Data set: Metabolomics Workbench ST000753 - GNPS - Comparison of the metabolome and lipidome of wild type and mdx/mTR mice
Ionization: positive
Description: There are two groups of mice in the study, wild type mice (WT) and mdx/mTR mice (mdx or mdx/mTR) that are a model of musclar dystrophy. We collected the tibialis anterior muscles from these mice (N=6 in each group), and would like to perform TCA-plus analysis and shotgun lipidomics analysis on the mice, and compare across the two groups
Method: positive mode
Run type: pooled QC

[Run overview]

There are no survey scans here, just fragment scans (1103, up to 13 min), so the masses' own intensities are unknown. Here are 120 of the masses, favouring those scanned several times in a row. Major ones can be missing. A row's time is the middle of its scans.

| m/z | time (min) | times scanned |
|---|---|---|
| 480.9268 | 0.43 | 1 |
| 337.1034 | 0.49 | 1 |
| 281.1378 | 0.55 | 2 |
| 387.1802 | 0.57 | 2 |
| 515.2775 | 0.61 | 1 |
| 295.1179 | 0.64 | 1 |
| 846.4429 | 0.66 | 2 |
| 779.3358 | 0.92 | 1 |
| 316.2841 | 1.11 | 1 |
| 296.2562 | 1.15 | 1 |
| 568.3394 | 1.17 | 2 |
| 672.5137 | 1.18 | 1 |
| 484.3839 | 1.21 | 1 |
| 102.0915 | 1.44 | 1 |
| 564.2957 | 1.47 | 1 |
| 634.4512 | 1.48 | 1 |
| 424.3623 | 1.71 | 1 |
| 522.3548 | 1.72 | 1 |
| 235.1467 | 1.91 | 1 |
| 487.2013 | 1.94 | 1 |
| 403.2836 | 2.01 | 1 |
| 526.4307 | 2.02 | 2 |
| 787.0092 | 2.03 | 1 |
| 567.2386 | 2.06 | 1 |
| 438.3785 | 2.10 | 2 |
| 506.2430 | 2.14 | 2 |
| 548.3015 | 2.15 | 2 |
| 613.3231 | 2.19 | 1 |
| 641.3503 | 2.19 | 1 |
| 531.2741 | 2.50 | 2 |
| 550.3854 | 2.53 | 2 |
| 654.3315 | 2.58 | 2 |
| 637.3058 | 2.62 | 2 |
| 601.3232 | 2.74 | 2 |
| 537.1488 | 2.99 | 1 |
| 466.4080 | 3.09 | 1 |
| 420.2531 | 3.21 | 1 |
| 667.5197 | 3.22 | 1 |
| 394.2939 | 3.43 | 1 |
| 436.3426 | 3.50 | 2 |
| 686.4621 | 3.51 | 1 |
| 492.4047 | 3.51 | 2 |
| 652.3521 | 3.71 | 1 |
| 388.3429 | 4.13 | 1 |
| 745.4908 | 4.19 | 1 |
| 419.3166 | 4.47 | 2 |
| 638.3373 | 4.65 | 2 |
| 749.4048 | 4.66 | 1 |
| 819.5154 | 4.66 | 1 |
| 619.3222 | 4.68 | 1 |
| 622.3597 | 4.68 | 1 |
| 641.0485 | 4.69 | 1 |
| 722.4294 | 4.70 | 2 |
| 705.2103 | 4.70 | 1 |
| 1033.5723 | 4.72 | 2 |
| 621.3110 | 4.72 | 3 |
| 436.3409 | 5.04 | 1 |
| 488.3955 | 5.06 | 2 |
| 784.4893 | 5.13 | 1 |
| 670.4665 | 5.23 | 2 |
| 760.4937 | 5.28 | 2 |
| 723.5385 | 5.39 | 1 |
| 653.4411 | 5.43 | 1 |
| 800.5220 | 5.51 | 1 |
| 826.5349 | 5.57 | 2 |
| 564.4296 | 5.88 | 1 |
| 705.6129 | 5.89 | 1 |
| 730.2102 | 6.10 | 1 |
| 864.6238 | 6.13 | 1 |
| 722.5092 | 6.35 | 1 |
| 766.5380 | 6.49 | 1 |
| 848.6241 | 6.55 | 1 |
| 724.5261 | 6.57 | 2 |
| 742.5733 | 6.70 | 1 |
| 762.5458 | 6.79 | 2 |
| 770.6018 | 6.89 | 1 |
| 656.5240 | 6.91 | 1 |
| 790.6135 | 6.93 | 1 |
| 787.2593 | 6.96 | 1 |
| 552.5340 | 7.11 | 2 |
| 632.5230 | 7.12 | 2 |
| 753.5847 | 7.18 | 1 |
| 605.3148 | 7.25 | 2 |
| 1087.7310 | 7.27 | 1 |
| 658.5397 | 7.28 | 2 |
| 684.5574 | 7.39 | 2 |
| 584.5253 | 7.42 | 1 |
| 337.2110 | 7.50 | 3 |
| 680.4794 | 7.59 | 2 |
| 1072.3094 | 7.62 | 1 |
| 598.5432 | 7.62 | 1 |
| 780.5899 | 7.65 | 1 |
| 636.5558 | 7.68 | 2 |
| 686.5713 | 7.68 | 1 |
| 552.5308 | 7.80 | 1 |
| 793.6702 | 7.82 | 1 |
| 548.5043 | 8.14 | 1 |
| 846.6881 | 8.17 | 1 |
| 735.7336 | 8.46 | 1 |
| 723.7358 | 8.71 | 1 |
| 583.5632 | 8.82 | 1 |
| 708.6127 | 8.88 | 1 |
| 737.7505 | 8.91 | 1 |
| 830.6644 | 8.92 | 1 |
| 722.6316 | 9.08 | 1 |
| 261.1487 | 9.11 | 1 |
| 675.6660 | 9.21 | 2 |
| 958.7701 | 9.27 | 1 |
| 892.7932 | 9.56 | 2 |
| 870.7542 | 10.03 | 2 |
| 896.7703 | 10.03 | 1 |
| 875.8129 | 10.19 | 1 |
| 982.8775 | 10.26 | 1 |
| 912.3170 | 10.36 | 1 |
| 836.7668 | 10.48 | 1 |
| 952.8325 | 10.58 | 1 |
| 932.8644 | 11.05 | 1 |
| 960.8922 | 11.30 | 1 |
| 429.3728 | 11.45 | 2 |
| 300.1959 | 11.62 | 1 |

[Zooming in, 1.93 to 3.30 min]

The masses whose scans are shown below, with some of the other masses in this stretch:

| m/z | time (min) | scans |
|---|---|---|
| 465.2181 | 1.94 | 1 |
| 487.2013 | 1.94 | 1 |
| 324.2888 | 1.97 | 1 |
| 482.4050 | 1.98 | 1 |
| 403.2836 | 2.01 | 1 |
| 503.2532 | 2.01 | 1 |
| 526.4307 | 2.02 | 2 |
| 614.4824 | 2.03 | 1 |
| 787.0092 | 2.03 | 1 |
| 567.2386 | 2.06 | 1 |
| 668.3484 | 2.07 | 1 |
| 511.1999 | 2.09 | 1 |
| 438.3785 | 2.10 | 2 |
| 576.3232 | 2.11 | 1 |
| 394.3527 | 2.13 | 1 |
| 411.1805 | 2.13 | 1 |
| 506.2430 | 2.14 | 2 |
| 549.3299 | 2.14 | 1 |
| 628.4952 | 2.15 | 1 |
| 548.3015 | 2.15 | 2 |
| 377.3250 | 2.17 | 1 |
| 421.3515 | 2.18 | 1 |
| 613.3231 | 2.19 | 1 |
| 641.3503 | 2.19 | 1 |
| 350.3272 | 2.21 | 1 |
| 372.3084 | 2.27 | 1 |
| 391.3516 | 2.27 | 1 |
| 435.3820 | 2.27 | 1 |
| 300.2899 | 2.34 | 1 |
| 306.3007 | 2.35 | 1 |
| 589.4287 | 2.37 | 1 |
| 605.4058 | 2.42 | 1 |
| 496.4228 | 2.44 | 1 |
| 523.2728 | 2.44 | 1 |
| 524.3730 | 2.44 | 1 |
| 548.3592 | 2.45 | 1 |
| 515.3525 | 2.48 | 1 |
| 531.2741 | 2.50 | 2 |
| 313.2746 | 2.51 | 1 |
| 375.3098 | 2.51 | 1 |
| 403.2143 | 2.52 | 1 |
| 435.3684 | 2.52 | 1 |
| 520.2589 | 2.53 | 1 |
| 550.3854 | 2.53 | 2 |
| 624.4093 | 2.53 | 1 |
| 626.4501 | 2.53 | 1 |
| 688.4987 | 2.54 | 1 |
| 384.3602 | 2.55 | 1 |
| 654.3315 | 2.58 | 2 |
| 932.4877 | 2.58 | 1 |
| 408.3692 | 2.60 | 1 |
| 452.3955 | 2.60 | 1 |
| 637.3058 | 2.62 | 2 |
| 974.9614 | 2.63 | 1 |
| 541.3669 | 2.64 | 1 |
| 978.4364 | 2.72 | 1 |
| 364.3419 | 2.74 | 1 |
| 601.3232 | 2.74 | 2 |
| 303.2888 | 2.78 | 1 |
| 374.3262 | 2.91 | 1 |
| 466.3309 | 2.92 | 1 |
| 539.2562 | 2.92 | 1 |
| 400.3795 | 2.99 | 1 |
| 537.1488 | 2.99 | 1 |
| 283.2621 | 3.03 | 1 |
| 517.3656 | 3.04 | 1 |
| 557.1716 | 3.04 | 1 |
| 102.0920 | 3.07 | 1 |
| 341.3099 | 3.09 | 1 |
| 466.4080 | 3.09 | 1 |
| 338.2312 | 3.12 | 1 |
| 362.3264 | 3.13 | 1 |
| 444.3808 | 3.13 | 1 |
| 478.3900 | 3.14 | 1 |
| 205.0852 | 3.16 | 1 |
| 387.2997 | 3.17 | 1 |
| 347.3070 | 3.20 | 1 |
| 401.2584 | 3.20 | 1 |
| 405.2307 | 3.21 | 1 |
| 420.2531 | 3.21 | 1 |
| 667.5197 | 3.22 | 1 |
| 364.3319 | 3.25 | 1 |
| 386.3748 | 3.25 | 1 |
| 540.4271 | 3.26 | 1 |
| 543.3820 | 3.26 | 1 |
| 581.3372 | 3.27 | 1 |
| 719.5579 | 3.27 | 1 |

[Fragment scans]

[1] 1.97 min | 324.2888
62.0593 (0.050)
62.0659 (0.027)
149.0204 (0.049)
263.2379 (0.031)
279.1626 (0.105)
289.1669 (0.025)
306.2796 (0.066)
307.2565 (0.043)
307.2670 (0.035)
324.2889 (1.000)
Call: N-acylethanolamine; NAE 18:2; C20H37NO2; [M+H]+.
Peak assignments: 62.0593 C2H8NO+; 263.2379 C18H31O+; 306.2796 C20H36NO+; 324.2889 precursor

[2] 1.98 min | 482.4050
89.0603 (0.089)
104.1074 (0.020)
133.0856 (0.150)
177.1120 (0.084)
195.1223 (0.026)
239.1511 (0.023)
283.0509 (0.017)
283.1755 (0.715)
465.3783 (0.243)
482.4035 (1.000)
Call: Ion C25H56NO7+, likely [M+NH4]+ of C25H52O7; structure open. (p = 0.94). Likely class: Organooxygen compounds.
Peak assignments: 283.1755 C12H27O7+; 465.3783 C25H53O7+; 482.4035 precursor
Ranked candidates for C25H52O7 [M+NH4]+: 22% CCCCCCCCCCCCCOCCOCCOCCOCCOCCOCCO; 10% CCCCCCCCCCCC(C)OCCOCCOCCOCCOCCOCCO (in silico); 68% other

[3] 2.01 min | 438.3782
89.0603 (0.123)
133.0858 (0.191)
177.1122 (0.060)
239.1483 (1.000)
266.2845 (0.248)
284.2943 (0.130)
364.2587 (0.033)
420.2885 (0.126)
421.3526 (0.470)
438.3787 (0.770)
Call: Ion C23H52NO6+, likely [M+NH4]+ of C23H48O6; structure open. (p = 0.98).
Peak assignments: 239.1483 C10H23O6+; 421.3526 C23H49O6+; 438.3787 precursor
Ranked candidates for C23H48O6 [M+NH4]+: 20% 2-[2-[2-[2-(2-tridecoxyethoxy)ethoxy]ethoxy]ethoxy]ethanol, CCCCCCCCCCCCCOCCOCCOCCOCCOCCO; 8% CCCCCCCCCCCC(C)OCCOCCOCCOCCOCCO (in silico); 3% CC(C)CC(C)CCCC(C)CCOCCOCCOCCOCCOCCO; 69% other

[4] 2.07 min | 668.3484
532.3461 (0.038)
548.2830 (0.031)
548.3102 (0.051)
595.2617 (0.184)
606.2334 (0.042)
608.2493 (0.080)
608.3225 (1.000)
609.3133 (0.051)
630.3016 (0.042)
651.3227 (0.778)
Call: Tentative formulas, best first: C37H48F2N3O6+ 0.10; C40H47FN3O5+ 0.09. Precursor loses NH3 to 651.3227.

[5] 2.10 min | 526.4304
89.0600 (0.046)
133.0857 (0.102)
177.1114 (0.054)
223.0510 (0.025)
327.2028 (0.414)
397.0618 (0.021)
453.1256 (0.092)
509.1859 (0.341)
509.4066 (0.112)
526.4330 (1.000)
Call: The ion is C27H60NO8+. A better scan would help confirm this.

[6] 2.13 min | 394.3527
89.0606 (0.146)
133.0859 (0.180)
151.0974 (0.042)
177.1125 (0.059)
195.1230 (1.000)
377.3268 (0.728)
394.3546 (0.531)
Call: Ion C21H48NO5+, likely [M+NH4]+ of C21H44O5; structure open. (p = 0.95). Likely class: Organooxygen compounds.
Peak assignments: 195.1230 C8H19O5+; 377.3268 C21H45O5+; 394.3546 precursor
Ranked candidates for C21H44O5 [M+NH4]+: 26% 2-[2-[2-(2-tridecoxyethoxy)ethoxy]ethoxy]ethanol, CCCCCCCCCCCCCOCCOCCOCCOCCO; 3% 2-[2-[2-[2-(11-methyldodecoxy)ethoxy]ethoxy]ethoxy]ethanol, CC(C)CCCCCCCCCCOCCOCCOCCOCCO; 71% other

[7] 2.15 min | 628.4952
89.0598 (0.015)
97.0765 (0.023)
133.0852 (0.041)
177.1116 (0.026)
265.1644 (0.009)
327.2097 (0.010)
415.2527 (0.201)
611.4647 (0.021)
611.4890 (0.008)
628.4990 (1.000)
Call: [M+NH4]+ of C32H66O10; a weak lead is CCCCCCCCCCCCCCOCCOCCOCCOCCOCCOCCOCCOCCOCCO or something close to it. (p = 0.51).
Peak assignments: 89.0598 C4H9O2+; 133.0852 C6H13O3+; 177.1116 C8H17O4+; 265.1644 C12H25O6+; 415.2527 C18H39O10+; 628.4990 precursor
Ranked candidates for C32H66O10 [M+NH4]+: 44% CCCCCCCCCCCCCCOCCOCCOCCOCCOCCOCCOCCOCCOCCO; 3% CCCCCCCCCCCCC(C)OCCOCCOCCOCCOCCOCCOCCOCCOCCO (in silico); 53% other

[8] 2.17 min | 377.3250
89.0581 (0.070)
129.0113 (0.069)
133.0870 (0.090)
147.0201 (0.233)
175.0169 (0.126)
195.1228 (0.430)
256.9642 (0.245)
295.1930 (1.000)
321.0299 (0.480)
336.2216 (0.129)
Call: Appears at about the same time as scan 6, and the two masses fit one molecule, C21H44O5, as [M+NH4]+ there and [M+H]+ here. The ion is then C21H45O5+.

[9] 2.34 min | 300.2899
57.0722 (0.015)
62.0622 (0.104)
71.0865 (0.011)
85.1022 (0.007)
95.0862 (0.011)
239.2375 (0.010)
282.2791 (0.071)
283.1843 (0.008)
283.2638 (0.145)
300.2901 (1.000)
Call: Ion C18H38NO2+, likely [M+H]+ of C18H37NO2; structure open. (p = 1.00).
Peak assignments: 95.0862 C7H11+; 239.2375 C16H31O+; 282.2791 C18H36NO+; 283.2638 C18H35O2+; 300.2901 precursor

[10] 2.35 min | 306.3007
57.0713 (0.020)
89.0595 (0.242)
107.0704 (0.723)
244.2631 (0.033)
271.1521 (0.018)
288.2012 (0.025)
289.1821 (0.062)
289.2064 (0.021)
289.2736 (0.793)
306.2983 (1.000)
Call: Ion C17H40NO3+, likely [M+NH4]+ of C17H36O3; structure open. (p = 0.95). Likely class: Organooxygen compounds.
Peak assignments: 107.0704 C4H11O3+; 244.2631 C15H34NO+; 289.2736 C17H37O3+; 306.2983 precursor
Ranked candidates for C17H36O3 [M+NH4]+: 44% 2-(2-tridecoxyethoxy)ethanol, CCCCCCCCCCCCCOCCOCCO; 3% 2-[2-(11-methyldodecoxy)ethoxy]ethanol, CC(C)CCCCCCCCCCOCCOCCO; 53% other

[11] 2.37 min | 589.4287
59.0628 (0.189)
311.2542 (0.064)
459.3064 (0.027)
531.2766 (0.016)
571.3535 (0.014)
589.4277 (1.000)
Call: The ion is C30H62NaO9+. This ion alone may not settle the call.

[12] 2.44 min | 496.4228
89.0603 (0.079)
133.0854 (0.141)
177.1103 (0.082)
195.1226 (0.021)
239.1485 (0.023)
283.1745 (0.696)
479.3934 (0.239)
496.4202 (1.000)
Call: Ion C26H58NO7+, likely [M+NH4]+ of C26H54O7; structure open. (p = 0.99). Likely class: Organooxygen compounds.
Peak assignments: 283.1745 C12H27O7+; 479.3934 C26H55O7+; 496.4202 precursor

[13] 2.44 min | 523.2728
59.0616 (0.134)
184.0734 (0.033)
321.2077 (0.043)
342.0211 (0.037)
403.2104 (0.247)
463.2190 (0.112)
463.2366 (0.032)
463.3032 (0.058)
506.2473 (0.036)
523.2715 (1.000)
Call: Precursor loses NH3 to 506.2473.

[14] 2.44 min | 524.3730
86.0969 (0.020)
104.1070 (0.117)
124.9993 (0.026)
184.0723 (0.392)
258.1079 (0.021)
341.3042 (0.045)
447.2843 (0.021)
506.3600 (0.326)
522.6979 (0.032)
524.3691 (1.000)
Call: Lipid: LPC 18:0 (C26H54NO7P, [M+H]+). The spectrum gives chain length, not branching or attachment site.
Peak assignments: 86.0969 C5H12N+; 104.1070 C5H14NO+; 124.9993 C2H6O4P+; 184.0723 C5H15NO4P+; 341.3042 C21H41O3+; 447.2843 C23H44O6P+; 506.3600 C26H53NO6P+; 524.3691 precursor

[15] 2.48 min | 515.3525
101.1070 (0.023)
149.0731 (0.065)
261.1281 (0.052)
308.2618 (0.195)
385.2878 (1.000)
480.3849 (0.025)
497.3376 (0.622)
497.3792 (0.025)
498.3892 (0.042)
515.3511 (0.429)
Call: Ion C27H51N2O5S+, likely [M+H]+ of C27H50N2O5S; structure open. (p = 0.90). Likely class: Fatty Acyls.
Peak assignments: 149.0731 C5H13N2OS+; 261.1281 C19H17O+; 385.2878 C21H41N2O2S+; 497.3376 C27H49N2O4S+; 515.3511 precursor
Ranked candidates for C27H50N2O5S [M+H]+: 17% CCCCCCC=CCCCCCCCC(=O)SCCNC(=O)CCNC(=O)C(O)C(C)(C)CO (in silico); 83% other

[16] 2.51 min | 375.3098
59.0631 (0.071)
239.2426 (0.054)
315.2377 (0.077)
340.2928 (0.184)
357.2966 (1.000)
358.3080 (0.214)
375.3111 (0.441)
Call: The ion is C21H43O5+. A better scan would help confirm this.

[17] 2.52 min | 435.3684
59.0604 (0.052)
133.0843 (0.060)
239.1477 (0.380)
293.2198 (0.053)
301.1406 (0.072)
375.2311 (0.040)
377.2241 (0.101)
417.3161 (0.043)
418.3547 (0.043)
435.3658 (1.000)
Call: Ion C24H51O6+, likely [M+H]+ of C24H50O6; structure open.

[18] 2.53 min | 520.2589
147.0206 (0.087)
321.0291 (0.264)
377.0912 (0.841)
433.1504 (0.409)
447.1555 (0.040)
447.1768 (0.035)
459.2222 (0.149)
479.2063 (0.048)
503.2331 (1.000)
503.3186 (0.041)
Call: Precursor loses NH3 to 503.2331.

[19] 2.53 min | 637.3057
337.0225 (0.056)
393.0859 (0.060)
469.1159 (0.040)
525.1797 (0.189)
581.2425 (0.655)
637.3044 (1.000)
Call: Tentative composition C33H51O8P2+. This ion alone may not settle the call. (p = 0.75).
Peak assignments: 337.0225 C11H15O8P2+; 393.0859 C15H23O8P2+; 469.1159 C21H27O8P2+; 525.1797 C25H35O8P2+; 581.2425 C29H43O8P2+; 637.3044 precursor

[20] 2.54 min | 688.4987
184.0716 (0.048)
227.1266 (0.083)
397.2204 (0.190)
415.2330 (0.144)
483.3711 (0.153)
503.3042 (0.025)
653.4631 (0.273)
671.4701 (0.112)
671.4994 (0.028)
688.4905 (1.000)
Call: Precursor loses NH3 to 671.4701, H2O + NH3 to 653.4631.

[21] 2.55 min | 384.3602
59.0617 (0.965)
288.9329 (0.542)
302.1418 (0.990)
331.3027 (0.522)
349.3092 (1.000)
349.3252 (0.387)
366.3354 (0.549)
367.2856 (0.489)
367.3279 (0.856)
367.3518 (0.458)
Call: Unknown.

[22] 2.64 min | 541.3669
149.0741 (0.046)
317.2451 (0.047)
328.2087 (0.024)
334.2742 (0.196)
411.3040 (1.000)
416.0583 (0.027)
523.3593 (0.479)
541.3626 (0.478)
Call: Ion C29H53N2O5S+, likely [M+H]+ of C29H52N2O5S; structure open. (p = 0.93).
Peak assignments: 149.0741 C5H13N2OS+; 317.2451 C21H33O2+; 334.2742 C21H36NO2+; 411.3040 C23H43N2O2S+; 541.3626 precursor
Ranked candidates for C29H52N2O5S [M+H]+: 20% CCCCCC=CCC=CCCCCCCCC(=O)SCCNC(=O)CCNC(=O)C(O)C(C)(C)CO (in silico); 80% other

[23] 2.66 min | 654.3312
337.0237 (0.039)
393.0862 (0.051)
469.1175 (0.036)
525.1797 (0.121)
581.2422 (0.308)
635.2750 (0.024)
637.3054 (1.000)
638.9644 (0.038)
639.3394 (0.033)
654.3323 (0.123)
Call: Tentatively CC(C)(C)c1ccc(OP2(=O)OCC3(CO2)COP(=O)(Oc2ccc(C(C)(C)C)cc2C(C)(C)C)OC3)c(C(C)(C)C)c1 (C33H50O8P2, [M+NH4]+). (p = 0.63).
Peak assignments: 393.0862 C15H23O8P2+; 525.1797 C25H35O8P2+; 581.2422 C29H43O8P2+; 637.3054 C33H51O8P2+; 654.3323 precursor
Ranked candidates for C33H50O8P2 [M+NH4]+: 63% CC(C)(C)c1ccc(OP2(=O)OCC3(CO2)COP(=O)(Oc2ccc(C(C)(C)C)cc2C(C)(C)C)OC3)c(C(C)(C)C)c1; 37% other

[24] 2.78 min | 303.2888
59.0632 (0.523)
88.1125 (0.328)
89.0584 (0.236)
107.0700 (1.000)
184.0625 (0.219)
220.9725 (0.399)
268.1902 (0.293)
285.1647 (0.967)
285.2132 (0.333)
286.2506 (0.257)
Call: Tentative composition C18H39O3+. This ion alone may not settle the call.

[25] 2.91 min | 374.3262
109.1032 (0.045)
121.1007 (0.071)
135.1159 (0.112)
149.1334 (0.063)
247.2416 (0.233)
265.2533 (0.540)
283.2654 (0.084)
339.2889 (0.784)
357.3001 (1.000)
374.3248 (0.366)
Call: [M+NH4]+ of MG 18:1, C21H40O4. (p = 0.90).
Peak assignments: 121.1007 C9H13+; 135.1159 C10H15+; 247.2416 C18H31+; 265.2533 C18H33O+; 339.2889 C21H39O3+; 357.3001 C21H41O4+; 374.3248 precursor

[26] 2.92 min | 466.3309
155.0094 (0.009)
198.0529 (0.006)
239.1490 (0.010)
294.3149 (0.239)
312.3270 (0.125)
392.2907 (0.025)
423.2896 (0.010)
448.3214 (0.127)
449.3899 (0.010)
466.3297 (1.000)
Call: Ion C23H49NO6P+, likely [M+H]+ of C23H48NO6P; structure open. (p = 0.98).
Peak assignments: 294.3149 C20H40N+; 312.3270 C20H42NO+; 392.2907 C20H43NO4P+; 466.3297 precursor

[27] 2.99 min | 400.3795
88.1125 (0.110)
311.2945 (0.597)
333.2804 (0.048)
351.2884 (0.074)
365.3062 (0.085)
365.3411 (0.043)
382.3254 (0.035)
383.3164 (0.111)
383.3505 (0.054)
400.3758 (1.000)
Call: Tentative composition C24H50NO3+. (p = 0.75).
Peak assignments: 88.1125 C5H14N+; 311.2945 C20H39O2+; 365.3411 C24H45O2+; 383.3505 C24H47O3+; 400.3758 precursor
Ranked candidates: 10% 2-hydroxyethyl-dimethyl-(2-octadecanoyloxyethyl)azanium, CCCCCCCCCCCCCCCCCC(=O)OCC[N+](C)(C)CCO as [M]+; 4% 23-oxotetracosanoic acid, CC(=O)CCCCCCCCCCCCCCCCCCCCCC(=O)O as [M+NH4]+; 86% other

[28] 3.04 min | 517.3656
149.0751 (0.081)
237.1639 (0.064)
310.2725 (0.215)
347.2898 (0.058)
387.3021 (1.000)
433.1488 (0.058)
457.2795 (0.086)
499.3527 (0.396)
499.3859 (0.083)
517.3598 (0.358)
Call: Ion C27H53N2O5S+, likely [M+H]+ of C27H52N2O5S; structure open. (p = 0.93).
Peak assignments: 310.2725 C19H36NO2+; 347.2898 C18H39N2O4+; 499.3527 C27H51N2O4S+; 517.3598 precursor
Ranked candidates for C27H52N2O5S [M+H]+: 17% CCCCCCCCCCCCCCCC(=O)SCCNC(=O)CCNC(=O)C(O)C(C)(C)CO (in silico); 83% other

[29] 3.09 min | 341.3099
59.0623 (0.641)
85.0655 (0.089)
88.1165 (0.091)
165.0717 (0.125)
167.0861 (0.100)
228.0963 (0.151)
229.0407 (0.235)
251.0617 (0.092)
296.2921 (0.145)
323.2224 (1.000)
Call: Small ions: 85.0655 C5H9O+.

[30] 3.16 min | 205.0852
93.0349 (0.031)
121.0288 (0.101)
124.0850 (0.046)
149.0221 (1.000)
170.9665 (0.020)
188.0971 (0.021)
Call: Likely Monobutyl phthalate, CCCCOC(=O)c1ccccc1C(=O)O (C12H14O4, [M+H-H2O]+). (p = 0.81).
Peak assignments: 121.0288 C7H5O2+ (piece *c1ccccc1C(=O)O); 149.0221 C8H5O3+ (piece *C(=O)c1ccccc1C(=O)O)
Ranked candidates for C12H14O4 [M+H-H2O]+: 81% Monobutyl phthalate, CCCCOC(=O)c1ccccc1C(=O)O; 19% other

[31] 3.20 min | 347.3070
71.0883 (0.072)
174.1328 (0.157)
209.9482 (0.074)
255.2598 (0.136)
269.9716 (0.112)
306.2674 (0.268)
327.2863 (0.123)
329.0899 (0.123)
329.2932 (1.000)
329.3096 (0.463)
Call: Tentative composition C20H44O2P+. A better scan would help confirm this.

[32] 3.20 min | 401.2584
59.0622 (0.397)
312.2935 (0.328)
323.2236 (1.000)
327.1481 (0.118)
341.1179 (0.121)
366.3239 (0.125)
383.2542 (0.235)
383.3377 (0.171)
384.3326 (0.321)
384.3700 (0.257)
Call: No confident match or formula.

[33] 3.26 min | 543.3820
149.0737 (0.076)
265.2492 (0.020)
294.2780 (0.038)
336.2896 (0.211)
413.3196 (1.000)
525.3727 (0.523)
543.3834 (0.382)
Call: Ion C29H55N2O5S+, likely [M+H]+ of C29H54N2O5S; structure open. (p = 0.95).
Peak assignments: 149.0737 C5H13N2OS+; 336.2896 C21H38NO2+; 413.3196 C23H45N2O2S+; 525.3727 C29H53N2O4S+; 543.3834 precursor
Ranked candidates for C29H54N2O5S [M+H]+: 17% CCCCCCCCC=CCCCCCCCC(=O)SCCNC(=O)CCNC(=O)C(O)C(C)(C)CO (in silico); 83% other

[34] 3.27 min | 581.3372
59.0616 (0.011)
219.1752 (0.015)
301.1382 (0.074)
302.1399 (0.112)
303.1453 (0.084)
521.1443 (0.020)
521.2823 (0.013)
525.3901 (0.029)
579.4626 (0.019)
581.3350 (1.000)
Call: Appears at about the same time as scan 33, and the two masses fit one molecule, C29H54N2O5S, as [M+H]+ there and [M+K]+ here. That would make the ion C29H54KN2O5S+.
Peak assignments: 301.1382 C17H26KS+; 302.1399 C14H24NO4S+; 303.1453 C15H24KN2O2+; 521.2823 C26H46KN2O4S+; 581.3350 precursor

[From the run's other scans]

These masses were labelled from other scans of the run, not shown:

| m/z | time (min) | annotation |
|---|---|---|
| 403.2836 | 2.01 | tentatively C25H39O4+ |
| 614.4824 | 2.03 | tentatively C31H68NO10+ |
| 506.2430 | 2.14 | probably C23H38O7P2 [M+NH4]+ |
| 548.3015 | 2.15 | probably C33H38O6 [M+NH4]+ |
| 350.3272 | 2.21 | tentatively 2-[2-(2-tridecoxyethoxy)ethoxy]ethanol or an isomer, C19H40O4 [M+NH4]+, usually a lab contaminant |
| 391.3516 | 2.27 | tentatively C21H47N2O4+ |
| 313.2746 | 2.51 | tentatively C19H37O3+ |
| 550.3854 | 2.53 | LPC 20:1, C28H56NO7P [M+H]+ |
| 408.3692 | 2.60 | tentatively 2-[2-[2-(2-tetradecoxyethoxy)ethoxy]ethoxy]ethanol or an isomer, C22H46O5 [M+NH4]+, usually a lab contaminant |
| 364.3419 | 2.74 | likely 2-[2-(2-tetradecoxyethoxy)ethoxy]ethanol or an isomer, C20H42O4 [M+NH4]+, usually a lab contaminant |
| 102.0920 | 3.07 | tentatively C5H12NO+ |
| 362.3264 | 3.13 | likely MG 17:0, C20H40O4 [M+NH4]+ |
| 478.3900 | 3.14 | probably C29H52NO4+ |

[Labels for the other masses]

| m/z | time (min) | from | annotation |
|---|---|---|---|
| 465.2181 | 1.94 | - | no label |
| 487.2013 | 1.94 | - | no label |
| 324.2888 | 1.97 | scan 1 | NAE 18:2, C20H37NO2 [M+H]+ |
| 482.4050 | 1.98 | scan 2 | probably C25H52O7 [M+NH4]+, in a PEG-type series, so probably a contaminant |
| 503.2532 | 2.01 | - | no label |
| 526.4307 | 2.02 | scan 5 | probably C27H60NO8+, in a PEG-type series, so probably a contaminant |
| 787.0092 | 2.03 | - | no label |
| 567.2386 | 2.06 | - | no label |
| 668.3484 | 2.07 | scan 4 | no label |
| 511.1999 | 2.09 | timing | probably [M+Na]+ of the molecule that gives 506.2430 (C23H38O7P2) |
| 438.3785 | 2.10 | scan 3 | probably C23H48O6 [M+NH4]+, in a PEG-type series, so probably a contaminant |
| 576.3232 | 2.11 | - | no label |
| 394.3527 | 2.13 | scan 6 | probably C21H44O5 [M+NH4]+, in a PEG-type series, so probably a contaminant |
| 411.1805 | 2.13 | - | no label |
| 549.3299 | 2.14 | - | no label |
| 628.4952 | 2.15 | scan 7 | tentatively CCCCCCCCCCCCCCOCCOCCOCCOCCOCCOCCOCCOCCOCCO or an isomer, C32H66O10 [M+NH4]+, usually a lab contaminant |
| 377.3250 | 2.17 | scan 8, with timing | probably [M+H]+ of the molecule that gives 394.3527 (C21H44O5), in a PEG-type series, so probably a contaminant |
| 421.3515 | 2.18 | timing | probably [M+H]+ of the molecule that gives 438.3785 (C23H48O6), in a PEG-type series, so probably a contaminant |
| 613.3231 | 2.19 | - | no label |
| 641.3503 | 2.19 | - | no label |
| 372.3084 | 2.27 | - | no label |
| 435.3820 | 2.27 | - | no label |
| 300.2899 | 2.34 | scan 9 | probably C18H37NO2 [M+H]+ |
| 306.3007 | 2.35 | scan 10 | probably C17H36O3 [M+NH4]+, in a PEG-type series, so probably a contaminant |
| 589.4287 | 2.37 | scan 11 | probably C30H62NaO9+ |
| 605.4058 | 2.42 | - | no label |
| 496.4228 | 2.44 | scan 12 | probably C26H54O7 [M+NH4]+, in a PEG-type series, so probably a contaminant |
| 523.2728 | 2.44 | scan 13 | no label |
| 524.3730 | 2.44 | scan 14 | LPC 18:0, C26H54NO7P [M+H]+ |
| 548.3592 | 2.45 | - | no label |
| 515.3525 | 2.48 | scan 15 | probably C27H50N2O5S [M+H]+ |
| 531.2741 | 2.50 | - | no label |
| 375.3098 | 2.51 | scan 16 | probably C21H43O5+ |
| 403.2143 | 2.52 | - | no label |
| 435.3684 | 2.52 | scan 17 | probably C24H50O6 [M+H]+ |
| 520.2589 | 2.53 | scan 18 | no label |
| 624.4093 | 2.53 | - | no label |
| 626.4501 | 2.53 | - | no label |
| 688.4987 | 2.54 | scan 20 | no label |
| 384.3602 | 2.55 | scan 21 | no label |
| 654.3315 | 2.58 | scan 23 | tentatively CC(C)(C)c1ccc(OP2(=O)OCC3(CO2)COP(=O)(Oc2ccc(C(C)(C)C)cc2C(C)(C)C)OC3)c(C(C)(C)C)c1, C33H50O8P2 [M+NH4]+, usually a lab contaminant |
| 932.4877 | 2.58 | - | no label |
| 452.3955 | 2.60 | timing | probably [M+NH4]+ of the molecule that gives 435.3684 (C24H50O6) |
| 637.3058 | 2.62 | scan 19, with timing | probably [M+H]+ of the molecule that gives 654.3315 (C33H50O8P2), usually a lab contaminant |
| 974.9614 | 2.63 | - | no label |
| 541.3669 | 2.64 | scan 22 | probably C29H52N2O5S [M+H]+ |
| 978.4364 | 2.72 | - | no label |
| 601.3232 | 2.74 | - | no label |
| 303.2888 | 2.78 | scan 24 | tentatively C18H39O3+ |
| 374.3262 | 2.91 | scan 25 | MG 18:1, C21H40O4 [M+NH4]+ |
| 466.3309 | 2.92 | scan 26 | probably C23H48NO6P [M+H]+ |
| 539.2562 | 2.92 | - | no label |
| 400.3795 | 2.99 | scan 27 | tentatively C24H50NO3+ |
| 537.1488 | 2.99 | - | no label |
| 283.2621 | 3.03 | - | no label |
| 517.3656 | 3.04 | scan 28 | probably C27H52N2O5S [M+H]+ |
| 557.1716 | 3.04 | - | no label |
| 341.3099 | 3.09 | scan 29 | no label |
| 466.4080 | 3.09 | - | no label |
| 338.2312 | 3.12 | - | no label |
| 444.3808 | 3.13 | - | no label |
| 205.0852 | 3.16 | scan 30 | likely Monobutyl phthalate, C12H14O4 [M+H-H2O]+, usually a lab contaminant |
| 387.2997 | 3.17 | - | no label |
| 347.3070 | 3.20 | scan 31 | tentatively C20H44O2P+ |
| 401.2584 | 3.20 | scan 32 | no label |
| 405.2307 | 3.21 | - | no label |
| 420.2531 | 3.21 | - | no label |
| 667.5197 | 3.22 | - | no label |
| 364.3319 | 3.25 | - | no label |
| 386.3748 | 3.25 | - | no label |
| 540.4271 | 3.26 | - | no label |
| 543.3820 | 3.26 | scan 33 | probably C29H54N2O5S [M+H]+ |
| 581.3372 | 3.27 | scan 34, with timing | probably [M+K]+ of the molecule that gives 543.3820 (C29H54N2O5S) |
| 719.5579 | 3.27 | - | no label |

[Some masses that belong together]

- At 2.10 min, 2 masses probably come from one molecule, C23H48O6, in a PEG-type series, so probably a contaminant: 438.3785 [M+NH4]+ and 421.3515 [M+H]+.
- At 2.13 min, 2 masses probably come from one molecule, C21H44O5, in a PEG-type series, so probably a contaminant: 394.3527 [M+NH4]+ and 377.3250 [M+H]+.
- At 2.14 min, 2 masses probably come from one molecule, C23H38O7P2: 506.2430 [M+NH4]+ and 511.1999 [M+Na]+.
- At 2.52 min, 2 masses probably come from one molecule, C24H50O6: 435.3684 [M+H]+ and 452.3955 [M+NH4]+.
- At 2.58 min, 2 masses probably come from one molecule, tentatively CC(C)(C)c1ccc(OP2(=O)OCC3(CO2)COP(=O)(Oc2ccc(C(C)(C)C)cc2C(C)(C)C)OC3)c(C(C)(C)C)c1 (C33H50O8P2), usually a lab contaminant: 654.3315 [M+NH4]+ and 637.3058 [M+H]+.
- At 3.26 min, 2 masses probably come from one molecule, C29H54N2O5S: 543.3820 [M+H]+ and 581.3372 [M+K]+.